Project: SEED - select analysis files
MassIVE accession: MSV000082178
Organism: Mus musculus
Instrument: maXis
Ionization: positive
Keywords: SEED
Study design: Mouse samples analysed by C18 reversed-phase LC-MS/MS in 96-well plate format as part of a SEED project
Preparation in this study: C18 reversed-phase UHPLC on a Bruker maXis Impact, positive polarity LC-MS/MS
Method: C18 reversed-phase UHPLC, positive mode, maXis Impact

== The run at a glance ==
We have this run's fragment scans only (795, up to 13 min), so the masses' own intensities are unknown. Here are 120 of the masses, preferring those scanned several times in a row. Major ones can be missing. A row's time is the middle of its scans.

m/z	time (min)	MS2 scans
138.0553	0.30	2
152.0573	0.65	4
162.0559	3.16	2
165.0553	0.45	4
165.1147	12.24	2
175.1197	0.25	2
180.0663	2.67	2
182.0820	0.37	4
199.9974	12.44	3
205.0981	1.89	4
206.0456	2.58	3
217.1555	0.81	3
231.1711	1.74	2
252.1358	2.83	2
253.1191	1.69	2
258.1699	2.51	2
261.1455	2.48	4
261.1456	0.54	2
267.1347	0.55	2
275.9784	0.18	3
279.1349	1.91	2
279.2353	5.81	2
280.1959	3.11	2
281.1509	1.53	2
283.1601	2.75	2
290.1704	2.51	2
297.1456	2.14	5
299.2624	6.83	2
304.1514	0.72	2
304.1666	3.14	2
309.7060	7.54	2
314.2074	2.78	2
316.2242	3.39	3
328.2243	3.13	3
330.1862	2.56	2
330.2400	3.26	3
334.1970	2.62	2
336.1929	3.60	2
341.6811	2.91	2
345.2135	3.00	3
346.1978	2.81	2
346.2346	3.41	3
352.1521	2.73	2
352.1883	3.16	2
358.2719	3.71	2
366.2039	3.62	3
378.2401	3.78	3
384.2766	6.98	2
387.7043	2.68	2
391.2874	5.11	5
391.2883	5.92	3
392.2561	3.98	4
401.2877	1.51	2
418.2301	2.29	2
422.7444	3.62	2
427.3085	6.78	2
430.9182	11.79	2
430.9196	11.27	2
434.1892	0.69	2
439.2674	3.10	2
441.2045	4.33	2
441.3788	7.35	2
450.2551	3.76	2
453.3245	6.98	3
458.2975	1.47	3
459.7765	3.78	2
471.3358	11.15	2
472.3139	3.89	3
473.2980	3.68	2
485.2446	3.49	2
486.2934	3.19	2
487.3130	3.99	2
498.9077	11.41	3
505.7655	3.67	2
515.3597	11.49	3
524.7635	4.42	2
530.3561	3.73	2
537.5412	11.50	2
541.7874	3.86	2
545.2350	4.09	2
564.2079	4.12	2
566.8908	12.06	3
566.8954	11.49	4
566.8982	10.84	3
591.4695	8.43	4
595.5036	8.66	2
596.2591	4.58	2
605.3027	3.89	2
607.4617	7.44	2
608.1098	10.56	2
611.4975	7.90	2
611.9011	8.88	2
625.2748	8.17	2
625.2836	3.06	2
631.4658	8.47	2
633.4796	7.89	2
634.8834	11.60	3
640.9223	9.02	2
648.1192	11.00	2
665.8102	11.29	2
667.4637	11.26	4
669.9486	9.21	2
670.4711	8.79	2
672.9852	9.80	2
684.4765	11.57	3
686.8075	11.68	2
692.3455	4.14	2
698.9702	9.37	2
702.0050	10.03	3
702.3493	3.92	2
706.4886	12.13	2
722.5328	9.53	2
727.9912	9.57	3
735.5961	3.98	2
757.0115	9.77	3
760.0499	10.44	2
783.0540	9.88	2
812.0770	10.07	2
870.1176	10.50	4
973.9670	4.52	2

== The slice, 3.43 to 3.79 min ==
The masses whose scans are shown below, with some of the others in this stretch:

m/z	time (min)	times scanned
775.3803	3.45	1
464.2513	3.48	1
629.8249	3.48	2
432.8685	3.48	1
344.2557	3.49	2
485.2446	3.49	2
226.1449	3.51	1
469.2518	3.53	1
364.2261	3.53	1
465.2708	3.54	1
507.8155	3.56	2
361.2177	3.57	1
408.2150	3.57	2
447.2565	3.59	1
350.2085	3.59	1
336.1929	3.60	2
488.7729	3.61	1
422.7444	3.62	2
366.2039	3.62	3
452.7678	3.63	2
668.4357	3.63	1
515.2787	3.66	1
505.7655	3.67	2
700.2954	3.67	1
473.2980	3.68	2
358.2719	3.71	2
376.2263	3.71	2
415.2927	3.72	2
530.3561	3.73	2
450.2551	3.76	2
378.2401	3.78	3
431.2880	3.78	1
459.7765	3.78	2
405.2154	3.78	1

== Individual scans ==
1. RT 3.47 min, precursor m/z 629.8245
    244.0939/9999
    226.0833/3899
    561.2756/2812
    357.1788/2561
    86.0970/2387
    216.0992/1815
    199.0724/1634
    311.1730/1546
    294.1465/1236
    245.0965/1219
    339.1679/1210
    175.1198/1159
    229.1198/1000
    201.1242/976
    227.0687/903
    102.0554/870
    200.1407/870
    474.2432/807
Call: By mass alone: 102.0554 C4H8NO2+, 86.0970 C5H12N+.

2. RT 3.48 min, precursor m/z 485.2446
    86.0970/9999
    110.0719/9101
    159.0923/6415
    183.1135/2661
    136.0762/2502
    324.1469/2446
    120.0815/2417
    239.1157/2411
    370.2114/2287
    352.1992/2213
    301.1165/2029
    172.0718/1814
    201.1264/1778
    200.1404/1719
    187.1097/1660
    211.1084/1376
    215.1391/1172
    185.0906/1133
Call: By mass alone: 86.0970 C5H12N+.

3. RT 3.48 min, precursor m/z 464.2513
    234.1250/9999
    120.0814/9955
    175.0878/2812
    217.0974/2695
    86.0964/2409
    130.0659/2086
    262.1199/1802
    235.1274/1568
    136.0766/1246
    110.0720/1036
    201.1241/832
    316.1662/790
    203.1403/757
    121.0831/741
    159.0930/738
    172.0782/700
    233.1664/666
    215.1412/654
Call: C22H34N5O6+; most likely C22H33N5O6 as [M+H]+. No structure assigned. Estimated probability 0.94.
Structure candidates for C22H33N5O6 [M+H]+, most likely first: CC(C)CC(NC(=O)C(Cc1ccccc1)NC(=O)C(N)CC(N)=O)C(=O)NC(C)C(=O)O (in silico) (0.11) | CCC(C)C(NC(=O)C(Cc1ccccc1)NC(=O)C(N)CC(N)=O)C(=O)NC(C)C(=O)O (in silico) (0.04) | other (0.85)
Assigned peaks: 86.0964 C5H12N+ | 110.0720 C5H8N3+ | 130.0659 C9H8N+ | 136.0766 C8H10NO+ | 159.0930 C10H11N2+ | 172.0782 C11H10NO+ | 175.0878 C10H11N2O+ | 201.1241 C9H17N2O3+ | 203.1403 C9H19N2O3+ | 215.1412 C10H19N2O3+ | 217.0974 C12H13N2O2+ | 233.1664 C14H21N2O+ | 234.1250 C12H16N3O2+ | 262.1199 C13H16N3O3+

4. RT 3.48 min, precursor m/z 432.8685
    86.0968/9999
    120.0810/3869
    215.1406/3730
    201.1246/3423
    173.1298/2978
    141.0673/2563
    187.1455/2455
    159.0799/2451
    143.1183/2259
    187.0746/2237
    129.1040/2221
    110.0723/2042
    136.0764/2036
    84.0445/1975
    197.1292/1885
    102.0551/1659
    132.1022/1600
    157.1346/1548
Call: By mass alone: 129.1040 C6H13N2O+, 102.0551 C4H8NO2+, 86.0968 C5H12N+.

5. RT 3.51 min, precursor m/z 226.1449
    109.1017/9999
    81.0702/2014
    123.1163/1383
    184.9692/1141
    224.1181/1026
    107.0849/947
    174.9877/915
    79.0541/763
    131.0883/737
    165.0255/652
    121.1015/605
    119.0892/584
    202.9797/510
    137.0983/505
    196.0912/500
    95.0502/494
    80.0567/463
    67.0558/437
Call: Composition C12H20NO3+; not identified further. Estimated probability 0.99.
Assigned peaks: 67.0558 C5H7+ (C7H13NO3 lost) | 79.0541 C6H7+ (C6H13NO3 lost) | 81.0702 C6H9+ (C6H11NO3 lost) | 95.0502 C6H7O+ (C6H13NO2 lost) | 107.0849 C8H11+ (C4H9NO3 lost) | 109.1017 C8H13+ (C4H7NO3 lost) | 121.1015 C9H13+ (C3H7NO3 lost) | 123.1163 C9H15+ (C3H5NO3 lost) | 137.0983 C9H13O+ (C3H7NO2 lost)

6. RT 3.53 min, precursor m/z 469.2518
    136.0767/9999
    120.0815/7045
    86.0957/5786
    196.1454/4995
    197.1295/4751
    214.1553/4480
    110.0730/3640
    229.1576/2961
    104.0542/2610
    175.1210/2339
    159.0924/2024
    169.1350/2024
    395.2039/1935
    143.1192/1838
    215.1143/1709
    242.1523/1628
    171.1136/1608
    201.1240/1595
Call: By mass alone: 86.0957 C5H12N+.

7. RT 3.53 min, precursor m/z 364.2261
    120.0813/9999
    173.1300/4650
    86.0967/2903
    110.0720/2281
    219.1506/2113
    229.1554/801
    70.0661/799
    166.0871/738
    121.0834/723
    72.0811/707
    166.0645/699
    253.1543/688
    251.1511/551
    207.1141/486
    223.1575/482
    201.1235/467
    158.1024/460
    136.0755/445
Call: C19H30N3O4+; most likely C19H29N3O4 as [M+H]+. No structure assigned. Estimated probability 0.95.
Structure candidates for C19H29N3O4 [M+H]+, most likely first: Phe-Val-Val, CC(C)C(NC(=O)C(NC(=O)C(N)Cc1ccccc1)C(C)C)C(=O)O (0.14) | Val-Phe-Val, CC(C)C(N)C(=O)NC(Cc1ccccc1)C(=O)NC(C(=O)O)C(C)C (0.05) | other (0.81)
Assigned peaks: 70.0661 C4H8N+ | 72.0811 C4H10N+ | 86.0967 C5H12N+ | 110.0720 C5H8N3+ | 136.0755 C8H10NO+ | 166.0871 C9H12NO2+ (C10H18N2O2 lost) | 173.1300 C8H17N2O2+ (C11H13NO2 lost) | 201.1235 C9H17N2O3+ (C10H13NO lost) | 207.1141 C11H15N2O2+ (C8H15NO2 lost) | 219.1506 C13H19N2O+ (C6H11NO3 lost) | 229.1554 C11H21N2O3+ (C8H9NO lost) | 253.1543 C13H21N2O3+ (C6H9NO lost)

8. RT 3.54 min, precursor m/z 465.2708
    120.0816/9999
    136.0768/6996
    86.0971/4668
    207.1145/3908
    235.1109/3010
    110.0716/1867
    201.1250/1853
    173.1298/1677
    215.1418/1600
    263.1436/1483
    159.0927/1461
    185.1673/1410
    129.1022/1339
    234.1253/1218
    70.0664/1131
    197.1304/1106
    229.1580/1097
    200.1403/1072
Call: By mass alone: 86.0971 C5H12N+, 70.0664 C4H8N+.

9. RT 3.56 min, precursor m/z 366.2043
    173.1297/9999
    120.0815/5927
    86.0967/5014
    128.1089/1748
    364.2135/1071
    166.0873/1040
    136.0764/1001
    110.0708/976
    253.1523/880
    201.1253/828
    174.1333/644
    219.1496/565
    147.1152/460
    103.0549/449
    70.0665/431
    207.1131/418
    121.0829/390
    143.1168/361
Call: [M+H]+ of C18H27N3O5; a weak lead is Ser-Leu-Phe, CC(C)CC(NC(=O)C(N)CO)C(=O)NC(Cc1ccccc1)C(=O)O or something close to it. Estimated probability 0.52. Likely class: Polypeptides.
Structure candidates for C18H27N3O5 [M+H]+, most likely first: Ser-Leu-Phe, CC(C)CC(NC(=O)C(N)CO)C(=O)NC(Cc1ccccc1)C(=O)O (0.26) | Ser-Ile-Phe, CCC(C)C(NC(=O)C(N)CO)C(=O)NC(Cc1ccccc1)C(=O)O (0.07) | other (0.67)
Assigned peaks: 70.0665 C4H8N+ | 86.0967 C5H12N+ | 103.0549 C8H7+ | 110.0708 C5H8N3+ | 128.1089 C7H14NO+ | 136.0764 C8H10NO+ | 166.0873 C9H12NO2+ | 173.1297 C8H17N2O2+ (C10H11NO3 lost) | 201.1253 C9H17N2O3+ (C9H11NO2 lost) | 207.1131 C11H15N2O2+ (C7H13NO3 lost) | 219.1496 C13H19N2O+ (C5H9NO4 lost)

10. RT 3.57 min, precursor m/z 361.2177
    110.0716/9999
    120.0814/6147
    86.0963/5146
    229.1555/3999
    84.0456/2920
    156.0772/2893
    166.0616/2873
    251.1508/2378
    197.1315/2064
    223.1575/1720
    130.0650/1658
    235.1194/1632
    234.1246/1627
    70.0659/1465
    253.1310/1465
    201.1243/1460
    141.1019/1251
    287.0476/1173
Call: Best ion formula, uncertain: C16H30N3O6+. The selected precursor is its M+1 isotope peak. Estimated probability 0.68.

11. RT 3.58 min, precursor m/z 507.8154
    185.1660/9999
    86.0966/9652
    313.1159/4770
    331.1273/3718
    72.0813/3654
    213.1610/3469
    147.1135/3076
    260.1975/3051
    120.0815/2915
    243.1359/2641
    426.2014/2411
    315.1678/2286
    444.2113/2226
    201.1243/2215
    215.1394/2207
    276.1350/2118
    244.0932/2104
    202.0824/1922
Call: By mass alone: 86.0966 C5H12N+, 72.0813 C4H10N+.

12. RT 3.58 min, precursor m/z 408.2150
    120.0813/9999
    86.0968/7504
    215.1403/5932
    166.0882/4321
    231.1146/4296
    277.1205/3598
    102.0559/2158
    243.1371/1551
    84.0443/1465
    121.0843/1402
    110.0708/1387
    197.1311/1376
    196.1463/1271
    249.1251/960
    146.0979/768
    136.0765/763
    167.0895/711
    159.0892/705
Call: C20H30N3O6+; most likely C20H29N3O6 as [M+H]+. No structure assigned. Estimated probability 0.98.
Structure candidates for C20H29N3O6 [M+H]+, most likely first: Ile-Glu-Phe, CCC(C)C(N)C(=O)NC(CCC(=O)O)C(=O)NC(Cc1ccccc1)C(=O)O (0.17) | Leu-Glu-Phe, CC(C)CC(N)C(=O)NC(CCC(=O)O)C(=O)NC(Cc1ccccc1)C(=O)O (0.13) | other (0.70)
Assigned peaks: 84.0443 C4H6NO+ | 86.0968 C5H12N+ | 102.0559 C4H8NO2+ | 110.0708 C5H8N3+ | 136.0765 C8H10NO+ | 146.0979 C10H12N+ | 166.0882 C9H12NO2+ | 196.1463 C10H18N3O+ | 197.1311 C10H17N2O2+ | 215.1403 C10H19N2O3+ (C10H11NO3 lost) | 231.1146 C13H15N2O2+ (C7H15NO4 lost) | 243.1371 C11H19N2O4+ (C9H11NO2 lost) | 249.1251 C13H17N2O3+ (C7H13NO3 lost) | 277.1205 C14H17N2O4+ (C6H13NO2 lost)

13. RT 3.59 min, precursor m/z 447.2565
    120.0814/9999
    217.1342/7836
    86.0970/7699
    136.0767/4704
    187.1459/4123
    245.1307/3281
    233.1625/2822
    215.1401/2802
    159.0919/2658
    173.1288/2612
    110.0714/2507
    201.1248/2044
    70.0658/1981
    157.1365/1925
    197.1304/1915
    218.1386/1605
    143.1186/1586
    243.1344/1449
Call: By mass alone: 86.0970 C5H12N+, 70.0658 C4H8N+.

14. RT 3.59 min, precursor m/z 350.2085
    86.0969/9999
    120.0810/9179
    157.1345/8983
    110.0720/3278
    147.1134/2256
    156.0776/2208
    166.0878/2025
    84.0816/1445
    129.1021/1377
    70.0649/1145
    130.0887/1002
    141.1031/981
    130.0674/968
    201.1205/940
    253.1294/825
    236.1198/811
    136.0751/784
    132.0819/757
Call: C18H28N3O4+; most likely C18H27N3O4 as [M+H]+. No structure assigned. This scan alone may not settle the call. Estimated probability 0.92.
Assigned peaks: 70.0649 C4H8N+ | 84.0816 C5H10N+ | 86.0969 C5H12N+ | 110.0720 C5H8N3+ | 129.1021 C6H13N2O+ | 132.0819 C9H10N+ | 136.0751 C8H10NO+ | 141.1031 C7H13N2O+ | 147.1134 C6H15N2O2+ | 156.0776 C6H10N3O2+ (C12H18O2 lost) | 157.1345 C8H17N2O+ (C10H11NO3 lost) | 166.0878 C9H12NO2+ (C9H16N2O2 lost) | 236.1198 C15H14N3+

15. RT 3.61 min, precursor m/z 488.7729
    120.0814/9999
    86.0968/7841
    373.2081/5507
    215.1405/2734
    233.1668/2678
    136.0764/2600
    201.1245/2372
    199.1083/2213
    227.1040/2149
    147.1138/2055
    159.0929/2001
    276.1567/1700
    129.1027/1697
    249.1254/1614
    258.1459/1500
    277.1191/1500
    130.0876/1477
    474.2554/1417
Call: By mass alone: 86.0968 C5H12N+.

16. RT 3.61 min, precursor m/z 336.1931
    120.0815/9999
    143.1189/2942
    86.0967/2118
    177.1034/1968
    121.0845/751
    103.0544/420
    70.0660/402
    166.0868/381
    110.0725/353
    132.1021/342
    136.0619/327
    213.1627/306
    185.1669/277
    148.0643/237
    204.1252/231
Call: [M+H]+ of C17H25N3O4; a weak lead is Gly-Leu-Phe, CC(C)CC(NC(=O)CN)C(=O)NC(Cc1ccccc1)C(=O)O or something close to it. Estimated probability 0.51.
Structure candidates for C17H25N3O4 [M+H]+, most likely first: Gly-Leu-Phe, CC(C)CC(NC(=O)CN)C(=O)NC(Cc1ccccc1)C(=O)O (0.29) | Gly-Phe-Leu, CC(C)CC(NC(=O)C(Cc1ccccc1)NC(=O)CN)C(=O)O (0.05) | Gly-Phe-Ile, CCC(C)C(NC(=O)C(Cc1ccccc1)NC(=O)CN)C(=O)O (0.05) | Gly-Ile-Phe, CCC(C)C(NC(=O)CN)C(=O)NC(Cc1ccccc1)C(=O)O (0.05) | other (0.56)
Assigned peaks: 70.0660 C4H8N+ | 86.0967 C5H12N+ | 103.0544 C8H7+ | 143.1189 C7H15N2O+ (C10H11NO3 lost) | 177.1034 C10H13N2O+ (C7H13NO3 lost)

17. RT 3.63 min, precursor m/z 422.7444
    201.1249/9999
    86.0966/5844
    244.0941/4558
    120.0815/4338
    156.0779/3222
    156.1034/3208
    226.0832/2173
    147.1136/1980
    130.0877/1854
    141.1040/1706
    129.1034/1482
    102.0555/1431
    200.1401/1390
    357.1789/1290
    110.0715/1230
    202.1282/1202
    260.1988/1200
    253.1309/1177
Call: By mass alone: 141.1040 C7H13N2O+, 102.0555 C4H8NO2+, 86.0966 C5H12N+.

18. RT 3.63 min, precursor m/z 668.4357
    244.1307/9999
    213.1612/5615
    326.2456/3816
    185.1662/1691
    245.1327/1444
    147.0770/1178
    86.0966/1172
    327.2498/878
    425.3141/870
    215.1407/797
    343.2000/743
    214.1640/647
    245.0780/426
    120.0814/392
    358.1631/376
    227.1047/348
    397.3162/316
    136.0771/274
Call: C32H58N7O8+; most likely C32H57N7O8 as [M+H]+. No structure assigned. Estimated probability 0.90.
Assigned peaks: 86.0966 C5H12N+ | 147.0770 C5H11N2O3+ | 185.1662 C10H21N2O+ | 213.1612 C11H21N2O2+ | 215.1407 C10H19N2O3+ | 326.2456 C17H32N3O3+ | 343.2000 C15H27N4O5+

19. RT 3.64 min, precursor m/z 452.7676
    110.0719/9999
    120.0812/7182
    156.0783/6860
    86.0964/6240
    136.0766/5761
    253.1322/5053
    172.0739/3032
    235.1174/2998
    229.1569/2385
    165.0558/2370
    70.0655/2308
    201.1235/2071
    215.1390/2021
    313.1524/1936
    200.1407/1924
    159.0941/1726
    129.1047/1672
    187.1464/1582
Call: By mass alone: 86.0964 C5H12N+, 70.0655 C4H8N+.

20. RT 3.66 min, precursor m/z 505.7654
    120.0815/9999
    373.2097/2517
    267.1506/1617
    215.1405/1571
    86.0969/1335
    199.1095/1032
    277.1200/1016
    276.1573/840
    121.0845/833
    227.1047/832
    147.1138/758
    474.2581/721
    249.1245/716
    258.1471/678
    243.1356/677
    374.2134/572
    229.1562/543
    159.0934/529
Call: By mass alone: 86.0969 C5H12N+.

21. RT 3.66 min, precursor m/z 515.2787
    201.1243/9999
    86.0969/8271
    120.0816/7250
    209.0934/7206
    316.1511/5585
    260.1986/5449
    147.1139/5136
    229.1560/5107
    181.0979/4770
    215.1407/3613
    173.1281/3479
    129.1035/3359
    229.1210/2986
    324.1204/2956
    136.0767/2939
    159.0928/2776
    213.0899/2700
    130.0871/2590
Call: By mass alone: 86.0969 C5H12N+.

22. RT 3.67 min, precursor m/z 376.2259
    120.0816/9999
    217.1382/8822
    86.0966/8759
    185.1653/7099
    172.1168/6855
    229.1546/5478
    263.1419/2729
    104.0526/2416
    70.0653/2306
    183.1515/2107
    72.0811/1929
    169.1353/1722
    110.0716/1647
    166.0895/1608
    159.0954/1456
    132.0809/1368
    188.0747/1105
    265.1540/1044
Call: Best ion formula, uncertain: C20H30N3O4+. Another ion of the same compound would help confirm this. Estimated probability 0.71.
Assigned peaks: 70.0653 C4H8N+ | 72.0811 C4H10N+ | 86.0966 C5H12N+ | 110.0716 C5H8N3+ | 132.0809 C9H10N+ | 169.1353 C9H17N2O+ | 183.1515 C10H19N2O+ (C10H11NO3 lost) | 185.1653 C10H21N2O+ (C10H9NO3 lost) | 229.1546 C11H21N2O3+ (C9H9NO lost) | 263.1419 C14H19N2O3+ (C6H11NO lost) | 265.1540 C14H21N2O3+ (C6H9NO lost)

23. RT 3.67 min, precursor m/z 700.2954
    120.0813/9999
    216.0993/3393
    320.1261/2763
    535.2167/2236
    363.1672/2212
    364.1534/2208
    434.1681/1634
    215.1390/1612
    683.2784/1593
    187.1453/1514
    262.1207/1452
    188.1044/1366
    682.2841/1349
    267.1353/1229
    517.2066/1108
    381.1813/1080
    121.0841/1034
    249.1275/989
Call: Candidate ion formulas, none certain: C31H46N3O15+ 0.24. Precursor loses H2O to 682.2841.

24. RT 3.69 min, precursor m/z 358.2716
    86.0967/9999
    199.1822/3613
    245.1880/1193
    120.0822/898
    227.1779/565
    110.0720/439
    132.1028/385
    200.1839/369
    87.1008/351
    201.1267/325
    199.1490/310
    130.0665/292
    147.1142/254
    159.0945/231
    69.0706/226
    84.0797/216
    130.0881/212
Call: C18H36N3O4+; most likely C18H35N3O4 as [M+H]+. No structure assigned. Estimated probability 0.95.
Structure candidates for C18H35N3O4 [M+H]+, most likely first: Leu-leu-leu, CC(C)CC(N)C(=O)NC(CC(C)C)C(=O)NC(CC(C)C)C(=O)O (0.15) | Ile-Ile-Ile, CCC(C)C(N)C(=O)NC(C(=O)NC(C(=O)O)C(C)CC)C(C)CC (0.04) | other (0.81)
Assigned peaks: 86.0967 C5H12N+ | 110.0720 C5H8N3+ | 199.1822 C11H23N2O+ (C7H13NO3 lost) | 227.1779 C12H23N2O2+ (C6H13NO2 lost) | 245.1880 C12H25N2O3+ (C6H11NO lost)

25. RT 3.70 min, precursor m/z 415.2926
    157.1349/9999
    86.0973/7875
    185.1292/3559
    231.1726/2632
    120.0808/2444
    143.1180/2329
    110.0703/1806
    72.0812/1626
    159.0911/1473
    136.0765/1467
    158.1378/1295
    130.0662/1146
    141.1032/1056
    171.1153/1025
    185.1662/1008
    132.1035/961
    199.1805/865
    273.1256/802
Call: C20H39N4O5+; most likely C20H38N4O5 as [M+H]+. No structure assigned. Estimated probability 0.96. Likely class: Polypeptides.
Assigned peaks: 72.0812 C4H10N+ | 86.0973 C5H12N+ | 130.0662 C9H8N+ | 132.1035 C6H14NO2+ | 136.0765 C8H10NO+ | 141.1032 C7H13N2O+ | 143.1180 C7H15N2O+ | 157.1349 C8H17N2O+ | 185.1292 C9H17N2O2+ | 185.1662 C10H21N2O+ | 199.1805 C11H23N2O+ | 231.1726 C11H23N2O3+ (C9H16N2O2 lost)

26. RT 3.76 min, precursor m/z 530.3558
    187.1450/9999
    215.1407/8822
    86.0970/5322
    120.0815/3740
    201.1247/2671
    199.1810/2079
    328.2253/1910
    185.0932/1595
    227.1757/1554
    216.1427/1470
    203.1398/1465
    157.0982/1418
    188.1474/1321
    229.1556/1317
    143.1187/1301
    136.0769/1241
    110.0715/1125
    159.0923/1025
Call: C25H48N5O7+; most likely C25H47N5O7 as [M+H]+. No structure assigned. Estimated probability 0.94. Likely class: Carboxylic acids and derivatives.
Assigned peaks: 86.0970 C5H12N+ | 110.0715 C5H8N3+ | 136.0769 C8H10NO+ | 143.1187 C7H15N2O+ | 157.0982 C7H13N2O2+ | 159.0923 C10H11N2+ | 185.0932 C8H13N2O3+ | 187.1450 C9H19N2O2+ | 199.1810 C11H23N2O+ | 201.1247 C9H17N2O3+ | 203.1398 C9H19N2O3+ | 215.1407 C10H19N2O3+ | 227.1757 C12H23N2O2+ | 229.1556 C11H21N2O3+ | 328.2253 C16H30N3O4+

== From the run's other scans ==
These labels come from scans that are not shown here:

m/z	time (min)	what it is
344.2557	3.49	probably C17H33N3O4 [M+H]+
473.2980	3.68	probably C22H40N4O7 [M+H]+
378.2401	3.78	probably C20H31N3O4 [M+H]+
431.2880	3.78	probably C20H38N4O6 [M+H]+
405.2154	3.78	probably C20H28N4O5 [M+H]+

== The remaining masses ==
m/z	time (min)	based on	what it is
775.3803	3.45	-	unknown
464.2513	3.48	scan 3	probably C22H33N5O6 [M+H]+
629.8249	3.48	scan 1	unknown
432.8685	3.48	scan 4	unknown
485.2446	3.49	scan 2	unknown
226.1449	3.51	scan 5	C12H20NO3+
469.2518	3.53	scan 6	unknown
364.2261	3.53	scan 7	probably C19H29N3O4 [M+H]+
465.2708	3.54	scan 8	unknown
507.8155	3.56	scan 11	unknown
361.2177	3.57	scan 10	perhaps an isotope peak of C16H30N3O6+
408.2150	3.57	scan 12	probably C20H29N3O6 [M+H]+
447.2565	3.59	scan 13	unknown
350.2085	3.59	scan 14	probably C18H27N3O4 [M+H]+
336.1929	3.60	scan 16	tentatively Gly-Leu-Phe or an isomer, C17H25N3O4 [M+H]+
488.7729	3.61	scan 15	unknown
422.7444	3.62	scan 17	unknown
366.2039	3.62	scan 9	tentatively Ser-Leu-Phe or an isomer, C18H27N3O5 [M+H]+
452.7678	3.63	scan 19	unknown
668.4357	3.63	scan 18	probably C32H57N7O8 [M+H]+
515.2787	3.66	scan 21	unknown
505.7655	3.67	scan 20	unknown
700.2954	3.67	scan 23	unknown
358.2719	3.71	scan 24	probably C18H35N3O4 [M+H]+
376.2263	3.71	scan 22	tentatively C20H30N3O4+
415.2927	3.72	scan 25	probably C20H38N4O5 [M+H]+
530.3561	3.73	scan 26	probably C25H47N5O7 [M+H]+
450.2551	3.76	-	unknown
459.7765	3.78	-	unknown